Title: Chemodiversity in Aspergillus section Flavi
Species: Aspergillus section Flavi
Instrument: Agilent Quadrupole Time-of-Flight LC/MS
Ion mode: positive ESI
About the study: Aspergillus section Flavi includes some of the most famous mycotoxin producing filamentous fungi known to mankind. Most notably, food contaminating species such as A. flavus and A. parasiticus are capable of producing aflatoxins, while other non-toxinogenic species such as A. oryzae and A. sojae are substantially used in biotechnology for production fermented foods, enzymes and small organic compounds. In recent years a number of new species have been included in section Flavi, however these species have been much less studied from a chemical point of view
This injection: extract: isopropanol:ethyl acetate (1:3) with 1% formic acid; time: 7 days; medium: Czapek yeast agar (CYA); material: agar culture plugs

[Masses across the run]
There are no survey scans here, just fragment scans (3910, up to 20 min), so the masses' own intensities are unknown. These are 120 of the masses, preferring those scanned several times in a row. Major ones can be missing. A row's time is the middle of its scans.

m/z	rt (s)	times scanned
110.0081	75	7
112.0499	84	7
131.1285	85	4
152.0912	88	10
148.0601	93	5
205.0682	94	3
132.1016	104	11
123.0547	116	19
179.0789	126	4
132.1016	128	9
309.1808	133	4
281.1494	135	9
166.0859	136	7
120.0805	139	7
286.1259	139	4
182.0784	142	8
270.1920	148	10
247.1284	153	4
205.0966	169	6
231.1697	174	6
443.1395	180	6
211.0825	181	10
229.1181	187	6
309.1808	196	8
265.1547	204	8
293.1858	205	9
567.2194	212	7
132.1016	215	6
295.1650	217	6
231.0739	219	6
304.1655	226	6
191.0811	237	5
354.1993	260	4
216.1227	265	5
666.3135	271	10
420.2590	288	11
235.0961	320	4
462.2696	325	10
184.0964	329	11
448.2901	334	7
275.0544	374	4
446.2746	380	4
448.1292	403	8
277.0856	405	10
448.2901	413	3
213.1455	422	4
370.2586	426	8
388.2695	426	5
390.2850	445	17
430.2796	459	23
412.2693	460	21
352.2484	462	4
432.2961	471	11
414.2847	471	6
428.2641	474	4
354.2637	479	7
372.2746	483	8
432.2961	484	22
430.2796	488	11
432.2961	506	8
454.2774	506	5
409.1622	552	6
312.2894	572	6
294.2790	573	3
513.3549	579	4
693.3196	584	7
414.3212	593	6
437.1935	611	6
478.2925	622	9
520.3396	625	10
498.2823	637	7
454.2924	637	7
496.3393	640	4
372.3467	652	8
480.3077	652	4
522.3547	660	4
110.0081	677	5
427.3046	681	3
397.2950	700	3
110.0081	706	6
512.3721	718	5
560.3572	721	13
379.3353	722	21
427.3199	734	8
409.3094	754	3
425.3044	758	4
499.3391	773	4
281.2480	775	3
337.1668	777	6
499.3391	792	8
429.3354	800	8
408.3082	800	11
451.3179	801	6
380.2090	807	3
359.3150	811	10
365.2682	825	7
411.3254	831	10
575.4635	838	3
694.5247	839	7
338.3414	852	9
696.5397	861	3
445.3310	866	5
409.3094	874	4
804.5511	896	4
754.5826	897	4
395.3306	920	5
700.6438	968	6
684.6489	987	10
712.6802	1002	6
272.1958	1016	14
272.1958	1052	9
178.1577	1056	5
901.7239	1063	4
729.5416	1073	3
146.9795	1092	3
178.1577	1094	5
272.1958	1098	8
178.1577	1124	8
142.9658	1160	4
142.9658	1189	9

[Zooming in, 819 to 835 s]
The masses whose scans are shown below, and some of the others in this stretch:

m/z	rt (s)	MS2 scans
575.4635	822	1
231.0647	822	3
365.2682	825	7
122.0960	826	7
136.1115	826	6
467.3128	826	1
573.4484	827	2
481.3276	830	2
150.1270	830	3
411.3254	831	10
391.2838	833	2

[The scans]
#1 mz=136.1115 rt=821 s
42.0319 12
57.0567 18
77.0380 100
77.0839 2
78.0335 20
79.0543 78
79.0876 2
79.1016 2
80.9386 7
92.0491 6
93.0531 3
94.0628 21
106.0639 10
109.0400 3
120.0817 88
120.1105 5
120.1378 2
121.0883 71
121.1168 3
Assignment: Ion formula C9H14N+; adduct and structure open.
Peaks:
77.0380 C6H5+ (C3H9N lost)
78.0335 C5H4N+ (C4H10 lost)
79.0543 C6H7+ (C3H7N lost)
92.0491 C6H6N+ (C3H8 lost)
106.0639 C7H8N+ (C2H6 lost)
121.0883 C8H11N+•

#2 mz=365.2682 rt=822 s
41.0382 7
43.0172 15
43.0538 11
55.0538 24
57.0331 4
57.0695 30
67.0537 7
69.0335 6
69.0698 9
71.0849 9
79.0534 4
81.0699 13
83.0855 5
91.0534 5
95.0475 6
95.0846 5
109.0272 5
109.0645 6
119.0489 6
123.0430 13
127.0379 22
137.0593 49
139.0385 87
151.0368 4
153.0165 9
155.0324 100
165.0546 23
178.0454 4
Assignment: Ion formula C22H37O4+; adduct and structure open.
Peaks:
41.0382 C3H5+
43.0172 C2H3O+
43.0538 C3H7+
55.0538 C4H7+
57.0331 C3H5O+
57.0695 C4H9+
67.0537 C5H7+
69.0335 C4H5O+
69.0698 C5H9+
71.0849 C5H11+
79.0534 C6H7+
81.0699 C6H9+
83.0855 C6H11+
91.0534 C7H7+
95.0846 C7H11+
109.0272 C6H5O2+
109.0645 C7H9O+
119.0489 C8H7O+
123.0430 C7H7O2+
127.0379 C6H7O3+
137.0593 C8H9O2+
139.0385 C7H7O3+
165.0546 C9H9O3+

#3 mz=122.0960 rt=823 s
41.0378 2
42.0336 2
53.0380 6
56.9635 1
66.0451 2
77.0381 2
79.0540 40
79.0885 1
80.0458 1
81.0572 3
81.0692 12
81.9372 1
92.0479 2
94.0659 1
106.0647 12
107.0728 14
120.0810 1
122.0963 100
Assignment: Likely formula C8H11N ([M+H]+, ion C8H12N+).
Peaks:
41.0378 C3H5+ (C5H7N lost)
42.0336 C2H4N+ (C6H8 lost)
53.0380 C4H5+ (C4H7N lost)
77.0381 C6H5+ (C2H7N lost)
79.0540 C6H7+ (C2H5N lost)
81.0692 C6H9+ (C2H3N lost)
106.0647 C7H8N+ (CH4 lost)
107.0728 C7H9N+•
122.0963 precursor
Possible structures for C8H11N [M+H]+ (probability):
2,4,6-Trimethylpyridine, Cc1cc(C)nc(C)c1 (0.48)
2,3,6-trimethylpyridine, Cc1ccc(C)c(C)n1 (0.06)
not listed (0.46)

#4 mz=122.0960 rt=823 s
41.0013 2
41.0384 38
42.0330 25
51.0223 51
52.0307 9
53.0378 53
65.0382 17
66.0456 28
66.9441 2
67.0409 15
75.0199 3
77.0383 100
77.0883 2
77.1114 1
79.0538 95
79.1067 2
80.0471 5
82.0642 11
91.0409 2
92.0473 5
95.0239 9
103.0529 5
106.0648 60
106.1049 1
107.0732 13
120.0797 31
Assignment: Ion formula C8H12N+; adduct and structure open.
Peaks:
41.0384 C3H5+ (C5H7N lost)
42.0330 C2H4N+ (C6H8 lost)
51.0223 C4H3+ (C4H9N lost)
53.0378 C4H5+ (C4H7N lost)
65.0382 C5H5+ (C3H7N lost)
77.0383 C6H5+ (C2H7N lost)
79.0538 C6H7+ (C2H5N lost)
82.0642 C5H8N+ (C3H4 lost)
106.0648 C7H8N+ (CH4 lost)
107.0732 C7H9N+•

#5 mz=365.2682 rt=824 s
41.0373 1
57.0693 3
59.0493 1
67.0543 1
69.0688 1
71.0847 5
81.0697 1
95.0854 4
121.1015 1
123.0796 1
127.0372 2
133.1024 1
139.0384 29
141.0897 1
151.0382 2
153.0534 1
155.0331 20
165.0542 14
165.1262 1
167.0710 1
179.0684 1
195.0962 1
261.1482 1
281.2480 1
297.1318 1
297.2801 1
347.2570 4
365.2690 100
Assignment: Ion formula C22H37O4+; adduct and structure open.
Peaks:
57.0693 C4H9+
71.0847 C5H11+
95.0854 C7H11+
139.0384 C7H7O3+
141.0897 C8H13O2+
151.0382 C8H7O3+
155.0331 C7H7O4+
165.0542 C9H9O3+
347.2570 C22H35O3+ (H2O lost)
365.2690 precursor

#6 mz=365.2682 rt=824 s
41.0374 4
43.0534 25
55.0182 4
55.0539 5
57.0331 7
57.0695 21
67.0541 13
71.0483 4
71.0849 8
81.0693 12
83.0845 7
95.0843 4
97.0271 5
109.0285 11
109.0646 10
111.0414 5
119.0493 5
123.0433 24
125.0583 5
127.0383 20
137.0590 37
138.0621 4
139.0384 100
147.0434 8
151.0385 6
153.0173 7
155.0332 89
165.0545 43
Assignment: [M+H]+ of C22H36O4; a weak lead is 1-(2,4,6-trihydroxyphenyl)hexadecan-1-one, CCCCCCCCCCCCCCCC(=O)c1c(O)cc(O)cc1O or something close to it.
Peaks:
43.0534 C3H7+
55.0539 C4H7+
57.0331 C3H5O+
57.0695 C4H9+
67.0541 C5H7+
71.0849 C5H11+
81.0693 C6H9+
83.0845 C6H11+
95.0843 C7H11+
109.0285 C6H5O2+
109.0646 C7H9O+
119.0493 C8H7O+
123.0433 C7H7O2+
127.0383 C6H7O3+
137.0590 C8H9O2+
139.0384 C7H7O3+
147.0434 C9H7O2+
151.0385 C8H7O3+
153.0173 C7H5O4+
155.0332 C7H7O4+
165.0545 C9H9O3+
Possible structures for C22H36O4 [M+H]+ (probability):
1-(2,4,6-trihydroxyphenyl)hexadecan-1-one, CCCCCCCCCCCCCCCC(=O)c1c(O)cc(O)cc1O (0.29)
not listed (0.71)

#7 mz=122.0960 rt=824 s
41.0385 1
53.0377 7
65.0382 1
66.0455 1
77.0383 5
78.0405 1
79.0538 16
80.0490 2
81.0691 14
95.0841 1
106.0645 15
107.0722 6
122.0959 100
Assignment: Ion formula C8H12N+; adduct and structure open. Class: Pyridines and derivatives.
Peaks:
41.0385 C3H5+ (C5H7N lost)
53.0377 C4H5+ (C4H7N lost)
65.0382 C5H5+ (C3H7N lost)
77.0383 C6H5+ (C2H7N lost)
79.0538 C6H7+ (C2H5N lost)
80.0490 C5H6N+ (C3H6 lost)
81.0691 C6H9+ (C2H3N lost)
106.0645 C7H8N+ (CH4 lost)
107.0722 C7H9N+•
122.0959 precursor

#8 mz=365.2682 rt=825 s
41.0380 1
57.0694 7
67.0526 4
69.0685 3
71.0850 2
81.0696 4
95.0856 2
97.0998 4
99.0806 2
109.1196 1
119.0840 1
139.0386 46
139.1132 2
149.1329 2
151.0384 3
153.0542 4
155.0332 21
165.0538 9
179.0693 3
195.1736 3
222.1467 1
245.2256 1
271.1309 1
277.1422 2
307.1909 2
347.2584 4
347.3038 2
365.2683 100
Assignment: Ion formula C22H37O4+; adduct and structure open.
Peaks:
57.0694 C4H9+
71.0850 C5H11+
81.0696 C6H9+
95.0856 C7H11+
99.0806 C6H11O+
139.0386 C7H7O3+
151.0384 C8H7O3+
153.0542 C8H9O3+
155.0332 C7H7O4+
165.0538 C9H9O3+
179.0693 C10H11O3+
195.1736 C13H23O+
347.2584 C22H35O3+ (H2O lost)
365.2683 precursor

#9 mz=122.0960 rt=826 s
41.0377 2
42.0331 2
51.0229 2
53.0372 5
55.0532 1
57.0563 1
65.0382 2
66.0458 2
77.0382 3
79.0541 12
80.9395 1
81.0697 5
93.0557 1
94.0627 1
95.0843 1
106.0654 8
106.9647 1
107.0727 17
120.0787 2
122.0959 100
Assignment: Likely formula C8H11N ([M+H]+, ion C8H12N+).
Peaks:
41.0377 C3H5+ (C5H7N lost)
42.0331 C2H4N+ (C6H8 lost)
51.0229 C4H3+ (C4H9N lost)
55.0532 C4H7+ (C4H5N lost)
65.0382 C5H5+ (C3H7N lost)
77.0382 C6H5+ (C2H7N lost)
79.0541 C6H7+ (C2H5N lost)
81.0697 C6H9+ (C2H3N lost)
95.0843 C7H11+ (HCN lost)
106.0654 C7H8N+ (CH4 lost)
107.0727 C7H9N+•
122.0959 precursor
Possible structures for C8H11N [M+H]+ (probability):
2,4,6-Trimethylpyridine, Cc1cc(C)nc(C)c1 (0.48)
2,3,6-trimethylpyridine, Cc1ccc(C)c(C)n1 (0.06)
not listed (0.46)

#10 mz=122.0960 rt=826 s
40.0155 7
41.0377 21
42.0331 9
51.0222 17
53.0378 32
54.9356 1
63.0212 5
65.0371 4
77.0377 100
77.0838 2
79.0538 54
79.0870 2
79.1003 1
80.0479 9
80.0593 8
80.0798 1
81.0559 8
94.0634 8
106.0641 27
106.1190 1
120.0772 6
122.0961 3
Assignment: Likely formula C8H11N ([M+H]+, ion C8H12N+). Class: Pyridines and derivatives.
Peaks:
41.0377 C3H5+ (C5H7N lost)
42.0331 C2H4N+ (C6H8 lost)
51.0222 C4H3+ (C4H9N lost)
53.0378 C4H5+ (C4H7N lost)
77.0377 C6H5+ (C2H7N lost)
79.0538 C6H7+ (C2H5N lost)
106.0641 C7H8N+ (CH4 lost)
122.0961 precursor
Possible structures for C8H11N [M+H]+ (probability):
2,4,6-Trimethylpyridine, Cc1cc(C)nc(C)c1 (0.07)
2,3,6-trimethylpyridine, Cc1ccc(C)c(C)n1 (0.04)
not listed (0.89)

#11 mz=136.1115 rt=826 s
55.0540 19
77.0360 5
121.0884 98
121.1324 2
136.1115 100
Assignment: Ion formula C9H14N+; adduct and structure open.
Peaks:
55.0540 C4H7+ (C5H7N lost)
121.0884 C8H11N+•
136.1115 precursor

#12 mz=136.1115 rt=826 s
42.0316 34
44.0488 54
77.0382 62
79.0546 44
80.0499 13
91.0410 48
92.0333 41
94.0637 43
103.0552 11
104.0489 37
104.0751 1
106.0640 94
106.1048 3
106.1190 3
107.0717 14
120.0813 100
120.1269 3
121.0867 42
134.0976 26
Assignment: Ion formula C9H14N+; adduct and structure open. This scan alone may not settle the call.
Peaks:
44.0488 C2H6N+ (C7H8 lost)
77.0382 C6H5+ (C3H9N lost)
79.0546 C6H7+ (C3H7N lost)
80.0499 C5H6N+ (C4H8 lost)
106.0640 C7H8N+ (C2H6 lost)
107.0717 C7H9N+•
120.0813 C8H10N+ (CH4 lost)

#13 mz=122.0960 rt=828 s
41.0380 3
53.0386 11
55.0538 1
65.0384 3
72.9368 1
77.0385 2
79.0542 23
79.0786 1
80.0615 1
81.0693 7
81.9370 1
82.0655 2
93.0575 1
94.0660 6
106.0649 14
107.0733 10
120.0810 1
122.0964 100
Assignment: Ion formula C8H12N+; adduct and structure open.
Peaks:
41.0380 C3H5+ (C5H7N lost)
53.0386 C4H5+ (C4H7N lost)
55.0538 C4H7+ (C4H5N lost)
65.0384 C5H5+ (C3H7N lost)
77.0385 C6H5+ (C2H7N lost)
79.0542 C6H7+ (C2H5N lost)
81.0693 C6H9+ (C2H3N lost)
82.0655 C5H8N+ (C3H4 lost)
106.0649 C7H8N+ (CH4 lost)
107.0733 C7H9N+•
122.0964 precursor

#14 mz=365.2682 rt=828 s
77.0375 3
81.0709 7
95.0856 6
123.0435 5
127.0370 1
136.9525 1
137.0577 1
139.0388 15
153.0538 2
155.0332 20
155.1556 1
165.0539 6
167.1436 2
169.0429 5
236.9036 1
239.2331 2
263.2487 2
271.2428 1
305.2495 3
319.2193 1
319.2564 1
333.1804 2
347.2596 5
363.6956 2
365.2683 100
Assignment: Ion formula C22H37O4+; adduct and structure open. This scan alone may not settle the call.
Peaks:
77.0375 C6H5+
95.0856 C7H11+
123.0435 C7H7O2+
139.0388 C7H7O3+
153.0538 C8H9O3+
155.0332 C7H7O4+
165.0539 C9H9O3+
365.2683 precursor
Possible structures for C22H36O4 [M+H]+ (probability):
1-(2,4,6-trihydroxyphenyl)hexadecan-1-one, CCCCCCCCCCCCCCCC(=O)c1c(O)cc(O)cc1O (0.12)
not listed (0.88)

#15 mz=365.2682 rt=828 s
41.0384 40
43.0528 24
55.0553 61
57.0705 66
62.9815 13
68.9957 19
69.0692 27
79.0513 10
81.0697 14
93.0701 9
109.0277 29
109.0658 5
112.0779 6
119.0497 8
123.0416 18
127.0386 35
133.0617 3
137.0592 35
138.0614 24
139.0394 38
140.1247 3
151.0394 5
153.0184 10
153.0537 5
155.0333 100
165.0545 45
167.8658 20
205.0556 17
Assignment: Ion formula C22H37O4+; adduct and structure open.
Peaks:
41.0384 C3H5+
57.0705 C4H9+
69.0692 C5H9+
81.0697 C6H9+
93.0701 C7H9+
109.0277 C6H5O2+
119.0497 C8H7O+
127.0386 C6H7O3+
137.0592 C8H9O2+
139.0394 C7H7O3+
151.0394 C8H7O3+
153.0184 C7H5O4+
153.0537 C8H9O3+
155.0333 C7H7O4+
165.0545 C9H9O3+
Possible structures for C22H36O4 [M+H]+ (probability):
1-(2,4,6-trihydroxyphenyl)hexadecan-1-one, CCCCCCCCCCCCCCCC(=O)c1c(O)cc(O)cc1O (0.14)
not listed (0.86)

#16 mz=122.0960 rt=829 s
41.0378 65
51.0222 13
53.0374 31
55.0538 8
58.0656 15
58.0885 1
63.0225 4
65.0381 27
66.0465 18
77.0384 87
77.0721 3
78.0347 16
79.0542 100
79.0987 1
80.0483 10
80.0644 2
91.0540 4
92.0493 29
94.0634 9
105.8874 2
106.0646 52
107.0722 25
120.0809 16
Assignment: Likely formula C8H11N ([M+H]+, ion C8H12N+).
Peaks:
41.0378 C3H5+ (C5H7N lost)
51.0222 C4H3+ (C4H9N lost)
55.0538 C4H7+ (C4H5N lost)
58.0656 C3H8N+ (C5H4 lost)
63.0225 C5H3+ (C3H9N lost)
65.0381 C5H5+ (C3H7N lost)
77.0384 C6H5+ (C2H7N lost)
79.0542 C6H7+ (C2H5N lost)
80.0483 C5H6N+ (C3H6 lost)
92.0493 C6H6N+ (C2H6 lost)
106.0646 C7H8N+ (CH4 lost)
107.0722 C7H9N+•
Possible structures for C8H11N [M+H]+ (probability):
2,4,6-Trimethylpyridine, Cc1cc(C)nc(C)c1 (0.28)
2,3,6-trimethylpyridine, Cc1ccc(C)c(C)n1 (0.06)
2,3,5-Trimethylpyridine, Cc1cnc(C)c(C)c1 (0.04)
not listed (0.62)

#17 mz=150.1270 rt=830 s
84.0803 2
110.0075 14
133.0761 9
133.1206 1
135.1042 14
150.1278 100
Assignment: Ion formula C10H16N+; adduct and structure open. This scan alone may not settle the call.

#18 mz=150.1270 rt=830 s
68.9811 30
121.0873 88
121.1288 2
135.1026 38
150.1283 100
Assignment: Ion formula C10H16N+; adduct and structure open.
Peaks:
121.0873 C8H11N+•
150.1283 precursor

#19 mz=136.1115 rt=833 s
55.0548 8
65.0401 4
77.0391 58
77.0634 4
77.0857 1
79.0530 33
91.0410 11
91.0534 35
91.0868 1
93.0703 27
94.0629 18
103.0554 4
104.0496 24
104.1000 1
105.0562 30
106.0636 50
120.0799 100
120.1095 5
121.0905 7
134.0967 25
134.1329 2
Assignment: Ion formula C9H14N+; adduct and structure open.
Peaks:
55.0548 C4H7+ (C5H7N lost)
77.0391 C6H5+ (C3H9N lost)
91.0534 C7H7+ (C2H7N lost)
93.0703 C7H9+ (C2H5N lost)
120.0799 C8H10N+ (CH4 lost)

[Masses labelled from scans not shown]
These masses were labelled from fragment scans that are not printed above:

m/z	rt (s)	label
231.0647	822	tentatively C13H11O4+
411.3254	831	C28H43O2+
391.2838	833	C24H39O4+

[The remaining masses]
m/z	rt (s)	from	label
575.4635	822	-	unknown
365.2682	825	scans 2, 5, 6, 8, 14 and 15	tentatively 1-(2,4,6-trihydroxyphenyl)hexadecan-1-one or an isomer, C22H36O4 [M+H]+
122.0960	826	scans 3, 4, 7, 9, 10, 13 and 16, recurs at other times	probably C8H11N [M+H]+ (perhaps background, or a peak's tail)
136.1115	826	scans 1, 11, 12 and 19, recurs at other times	C9H14N+ (perhaps background, or a peak's tail)
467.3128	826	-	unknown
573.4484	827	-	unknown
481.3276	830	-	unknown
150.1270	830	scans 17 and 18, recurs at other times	probably C10H16N+ (perhaps background, or a peak's tail)